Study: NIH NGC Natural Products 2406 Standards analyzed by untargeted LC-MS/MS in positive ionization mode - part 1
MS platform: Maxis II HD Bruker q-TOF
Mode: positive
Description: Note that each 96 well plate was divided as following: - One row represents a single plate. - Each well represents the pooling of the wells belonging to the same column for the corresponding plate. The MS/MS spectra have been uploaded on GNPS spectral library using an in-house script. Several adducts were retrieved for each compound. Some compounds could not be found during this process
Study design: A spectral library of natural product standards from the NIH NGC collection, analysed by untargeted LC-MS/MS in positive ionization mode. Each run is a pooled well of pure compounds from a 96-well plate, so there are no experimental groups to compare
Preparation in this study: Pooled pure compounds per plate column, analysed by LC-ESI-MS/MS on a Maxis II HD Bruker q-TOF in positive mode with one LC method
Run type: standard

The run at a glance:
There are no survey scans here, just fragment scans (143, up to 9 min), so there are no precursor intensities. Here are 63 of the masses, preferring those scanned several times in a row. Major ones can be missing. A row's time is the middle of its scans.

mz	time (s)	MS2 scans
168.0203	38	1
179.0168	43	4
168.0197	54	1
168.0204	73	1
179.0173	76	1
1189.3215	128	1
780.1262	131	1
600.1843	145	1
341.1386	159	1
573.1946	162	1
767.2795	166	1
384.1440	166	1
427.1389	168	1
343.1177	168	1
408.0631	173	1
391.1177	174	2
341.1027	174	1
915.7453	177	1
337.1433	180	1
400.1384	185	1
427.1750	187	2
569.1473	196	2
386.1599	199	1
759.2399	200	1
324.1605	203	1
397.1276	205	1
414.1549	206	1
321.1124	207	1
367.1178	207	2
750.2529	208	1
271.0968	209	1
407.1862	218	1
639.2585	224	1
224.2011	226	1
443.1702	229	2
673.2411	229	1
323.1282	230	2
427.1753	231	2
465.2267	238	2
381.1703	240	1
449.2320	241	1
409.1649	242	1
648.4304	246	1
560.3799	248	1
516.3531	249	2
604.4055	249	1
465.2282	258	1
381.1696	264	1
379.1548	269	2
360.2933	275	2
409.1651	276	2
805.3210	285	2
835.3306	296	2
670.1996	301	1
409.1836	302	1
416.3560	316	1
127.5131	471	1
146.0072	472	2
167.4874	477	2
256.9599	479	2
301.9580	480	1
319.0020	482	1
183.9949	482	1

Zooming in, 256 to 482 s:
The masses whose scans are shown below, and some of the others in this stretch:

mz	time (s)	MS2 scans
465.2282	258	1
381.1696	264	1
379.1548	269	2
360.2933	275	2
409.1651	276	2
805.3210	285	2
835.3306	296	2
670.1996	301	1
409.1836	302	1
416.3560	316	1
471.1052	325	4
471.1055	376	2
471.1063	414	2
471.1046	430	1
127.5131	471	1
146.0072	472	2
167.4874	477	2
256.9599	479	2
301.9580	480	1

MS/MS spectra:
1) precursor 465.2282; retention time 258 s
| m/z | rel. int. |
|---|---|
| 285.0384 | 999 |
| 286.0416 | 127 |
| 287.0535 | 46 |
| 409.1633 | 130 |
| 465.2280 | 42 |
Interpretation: Tentative composition C26H34NaO6+. This ion alone may not settle the call.

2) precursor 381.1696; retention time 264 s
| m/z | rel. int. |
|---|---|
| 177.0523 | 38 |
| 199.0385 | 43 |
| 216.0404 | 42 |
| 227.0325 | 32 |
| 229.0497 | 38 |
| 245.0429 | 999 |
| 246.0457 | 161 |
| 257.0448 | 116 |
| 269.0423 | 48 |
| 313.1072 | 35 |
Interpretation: Likely formula C23H24O5 ([M+H]+, ion C23H25O5+). (p = 0.96).
Annotated peaks: 199.0385 = C12H7O3+ loss of C11H18O2 | 245.0429 = C13H9O5+ loss of C10H16 | 257.0448 = C14H9O5+ loss of C9H16 | 269.0423 = C15H9O5+ loss of C8H16
Ranked candidates for C23H24O5 [M+H]+: CC(C)=CCCC(C)=CCOc1ccc2oc3cc(O)cc(O)c3c(=O)c2c1, p=0.10 | 1-hydroxy-3,6-bis(3-methylbut-2-enoxy)xanthen-9-one, CC(C)=CCOc1ccc2c(=O)c3c(O)cc(OCC=C(C)C)cc3oc2c1, p=0.04 | other, p=0.86

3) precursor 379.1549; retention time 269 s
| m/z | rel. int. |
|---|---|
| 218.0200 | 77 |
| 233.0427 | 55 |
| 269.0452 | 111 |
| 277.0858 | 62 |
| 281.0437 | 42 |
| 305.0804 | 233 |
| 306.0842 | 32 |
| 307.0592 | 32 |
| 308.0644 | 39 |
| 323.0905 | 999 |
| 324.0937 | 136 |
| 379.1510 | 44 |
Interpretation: Likely formula C23H22O5 ([M+H]+, ion C23H23O5+). (p = 0.80). Likely class: Benzopyrans.
Annotated peaks: 233.0427 = C12H9O5+ loss of C11H14 | 269.0452 = C15H9O5+ loss of C8H14 | 277.0858 = C18H13O3+ loss of C5H10O2 | 281.0437 = C16H9O5+ loss of C7H14 | 305.0804 = C19H13O4+ loss of C4H10O | 323.0905 = C19H15O5+ loss of C4H8 | 379.1510 = C23H23O5+ precursor

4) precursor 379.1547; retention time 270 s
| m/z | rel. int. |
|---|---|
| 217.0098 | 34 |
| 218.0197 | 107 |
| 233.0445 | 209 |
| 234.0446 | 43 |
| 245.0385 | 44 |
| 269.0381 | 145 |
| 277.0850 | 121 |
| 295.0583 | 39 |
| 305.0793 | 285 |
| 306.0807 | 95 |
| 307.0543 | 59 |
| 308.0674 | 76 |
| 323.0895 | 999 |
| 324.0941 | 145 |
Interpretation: Likely formula C23H22O5 ([M+H]+, ion C23H23O5+). (p = 0.79). Likely class: Benzopyrans.
Annotated peaks: 233.0445 = C12H9O5+ loss of C11H14 | 277.0850 = C18H13O3+ loss of C5H10O2 | 305.0793 = C19H13O4+ loss of C4H10O | 323.0895 = C19H15O5+ loss of C4H8

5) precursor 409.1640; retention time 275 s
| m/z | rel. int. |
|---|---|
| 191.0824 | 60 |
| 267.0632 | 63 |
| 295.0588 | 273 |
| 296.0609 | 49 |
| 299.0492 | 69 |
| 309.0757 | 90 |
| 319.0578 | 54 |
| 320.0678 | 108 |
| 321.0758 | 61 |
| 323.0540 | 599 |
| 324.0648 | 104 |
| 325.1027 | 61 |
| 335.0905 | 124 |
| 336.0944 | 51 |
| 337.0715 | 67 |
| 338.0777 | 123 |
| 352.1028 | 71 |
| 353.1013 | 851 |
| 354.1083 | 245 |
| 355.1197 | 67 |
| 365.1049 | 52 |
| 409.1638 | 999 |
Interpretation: Likely formula C24H24O6 ([M+H]+, ion C24H25O6+). (p = 0.95).
Annotated peaks: 267.0632 = C16H11O4+ loss of C8H14O2 | 295.0588 = C17H11O5+ loss of C7H14O | 309.0757 = C18H13O5+ loss of C6H12O | 321.0758 = C19H13O5+ loss of C5H12O | 323.0540 = C18H11O6+ loss of C6H14 | 335.0905 = C20H15O5+ loss of C4H10O | 337.0715 = C19H13O6+ loss of C5H12 | 353.1013 = C20H17O6+ loss of C4H8 | 355.1197 = C20H19O6+ loss of C4H6 | 365.1049 = C21H17O6+ loss of C3H8 | 409.1638 = C24H25O6+ precursor
Ranked candidates for C24H24O6 [M+H]+: 9-Hydroxycalabaxanthone, COc1c(O)cc2oc3cc4c(c(O)c3c(=O)c2c1CC=C(C)C)C=CC(C)(C)O4, p=0.22 | COc1cc(O)c2c(=O)c3c4c(c(O)cc3oc2c1CC=C(C)C)OC(C)(C)C=C4, p=0.07 | Garcimangosone B, COc1cc2oc3cc4c(c(O)c3c(=O)c2c2c1OC(C)(C)CC2)C=CC(C)(C)O4, p=0.04 | other, p=0.67

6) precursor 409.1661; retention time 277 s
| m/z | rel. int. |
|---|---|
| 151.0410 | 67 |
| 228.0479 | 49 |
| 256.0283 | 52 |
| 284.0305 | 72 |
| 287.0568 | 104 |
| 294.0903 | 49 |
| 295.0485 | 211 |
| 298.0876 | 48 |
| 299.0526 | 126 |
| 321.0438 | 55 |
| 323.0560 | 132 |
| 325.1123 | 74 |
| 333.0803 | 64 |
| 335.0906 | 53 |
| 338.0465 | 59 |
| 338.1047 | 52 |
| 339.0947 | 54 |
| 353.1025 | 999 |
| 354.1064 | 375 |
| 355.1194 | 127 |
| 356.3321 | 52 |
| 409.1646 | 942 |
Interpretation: Likely formula C24H24O6 ([M+H]+, ion C24H25O6+). (p = 0.84). Likely class: Benzopyrans.
Annotated peaks: 287.0568 = C15H11O6+ loss of C9H14 | 299.0526 = C16H11O6+ loss of C8H14 | 323.0560 = C18H11O6+ loss of C6H14 | 335.0906 = C20H15O5+ loss of C4H10O | 353.1025 = C20H17O6+ loss of C4H8 | 355.1194 = C20H19O6+ loss of C4H6 | 409.1646 = C24H25O6+ precursor
Ranked candidates: 9-Hydroxycalabaxanthone, COc1c(O)cc2oc3cc4c(c(O)c3c(=O)c2c1CC=C(C)C)C=CC(C)(C)O4 as [M+H]+, p=0.07 | COc1c(O)cc2oc3cc4c(c(O)c3c(=O)c2c1CC=C(C)C)CC(O)C(C)(C)O4 as [M+H-H2O]+, p=0.03 | other, p=0.90

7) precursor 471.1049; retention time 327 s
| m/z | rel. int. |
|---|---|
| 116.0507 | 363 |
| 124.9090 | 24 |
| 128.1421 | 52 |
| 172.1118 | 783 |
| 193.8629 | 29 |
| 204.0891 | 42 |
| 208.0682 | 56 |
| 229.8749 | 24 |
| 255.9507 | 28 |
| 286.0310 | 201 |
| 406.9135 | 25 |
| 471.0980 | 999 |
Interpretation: Probably not a sample metabolite as such: aluminium adduct ion, AlC17H25O12Na+. (p = 0.61)

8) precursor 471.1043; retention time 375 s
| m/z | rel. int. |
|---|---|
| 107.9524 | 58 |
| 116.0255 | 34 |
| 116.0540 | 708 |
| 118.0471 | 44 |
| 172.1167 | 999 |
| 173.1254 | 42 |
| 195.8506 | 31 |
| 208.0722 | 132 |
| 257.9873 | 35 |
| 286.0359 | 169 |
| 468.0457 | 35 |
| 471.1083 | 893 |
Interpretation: Probably not a sample metabolite as such: aluminium adduct ion, AlC17H25O12Na+. (p = 0.61)

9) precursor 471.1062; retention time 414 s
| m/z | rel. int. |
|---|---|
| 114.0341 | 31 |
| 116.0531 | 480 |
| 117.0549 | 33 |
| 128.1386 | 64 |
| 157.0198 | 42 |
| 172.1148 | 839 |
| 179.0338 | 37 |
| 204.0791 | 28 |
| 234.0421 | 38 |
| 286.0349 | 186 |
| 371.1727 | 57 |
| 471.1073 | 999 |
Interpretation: Probably not a sample metabolite as such: aluminium adduct ion, AlC17H25O12Na+. (p = 0.61)

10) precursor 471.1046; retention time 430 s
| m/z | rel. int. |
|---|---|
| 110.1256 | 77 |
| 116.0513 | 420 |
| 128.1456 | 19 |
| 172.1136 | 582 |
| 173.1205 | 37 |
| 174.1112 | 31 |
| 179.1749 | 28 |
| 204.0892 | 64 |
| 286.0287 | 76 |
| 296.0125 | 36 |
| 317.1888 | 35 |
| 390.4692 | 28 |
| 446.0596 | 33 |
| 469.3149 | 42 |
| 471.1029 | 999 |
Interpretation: Probably not a sample metabolite as such: aluminium adduct ion, AlC17H25O12Na+. (p = 0.61)

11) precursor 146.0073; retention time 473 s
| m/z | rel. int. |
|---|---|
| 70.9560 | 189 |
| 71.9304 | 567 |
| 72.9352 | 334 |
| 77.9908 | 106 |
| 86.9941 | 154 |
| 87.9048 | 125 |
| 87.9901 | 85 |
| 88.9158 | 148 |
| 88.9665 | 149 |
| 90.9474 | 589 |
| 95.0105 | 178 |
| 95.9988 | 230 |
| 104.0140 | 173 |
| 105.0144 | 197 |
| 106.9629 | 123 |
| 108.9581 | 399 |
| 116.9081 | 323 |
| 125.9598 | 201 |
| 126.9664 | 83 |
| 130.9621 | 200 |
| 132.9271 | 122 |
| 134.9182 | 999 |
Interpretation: Reads as inorganic or metal-containing ion. This scan alone may not settle the call. (p = 0.73)

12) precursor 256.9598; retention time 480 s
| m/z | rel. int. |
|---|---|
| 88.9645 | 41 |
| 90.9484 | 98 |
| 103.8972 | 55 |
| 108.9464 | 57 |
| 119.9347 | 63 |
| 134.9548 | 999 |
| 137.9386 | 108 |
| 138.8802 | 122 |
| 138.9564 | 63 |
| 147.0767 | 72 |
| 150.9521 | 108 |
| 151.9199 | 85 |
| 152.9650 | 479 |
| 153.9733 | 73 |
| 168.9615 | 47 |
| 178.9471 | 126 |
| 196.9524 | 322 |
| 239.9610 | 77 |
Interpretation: Reads as inorganic or metal-containing ion. (p = 0.80)

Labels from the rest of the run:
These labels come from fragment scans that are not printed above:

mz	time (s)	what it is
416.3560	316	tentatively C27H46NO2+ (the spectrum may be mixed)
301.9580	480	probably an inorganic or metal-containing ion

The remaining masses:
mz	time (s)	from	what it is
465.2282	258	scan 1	tentatively C26H34NaO6+
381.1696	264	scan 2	probably C23H24O5 [M+H]+
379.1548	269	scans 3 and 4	probably C23H22O5 [M+H]+
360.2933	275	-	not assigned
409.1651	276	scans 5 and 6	probably C24H24O6 [M+H]+
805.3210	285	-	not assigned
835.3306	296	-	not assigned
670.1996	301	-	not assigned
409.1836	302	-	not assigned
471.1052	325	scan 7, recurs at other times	probably an aluminium adduct ion (perhaps background, or a peak's tail)
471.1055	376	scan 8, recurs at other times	probably an aluminium adduct ion (perhaps background, or a peak's tail)
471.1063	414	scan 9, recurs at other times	probably an aluminium adduct ion (perhaps background, or a peak's tail)
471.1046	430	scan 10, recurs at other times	probably an aluminium adduct ion (perhaps background, or a peak's tail)
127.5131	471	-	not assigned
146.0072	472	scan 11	probably an inorganic or metal-containing ion
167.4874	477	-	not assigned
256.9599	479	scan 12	probably an inorganic or metal-containing ion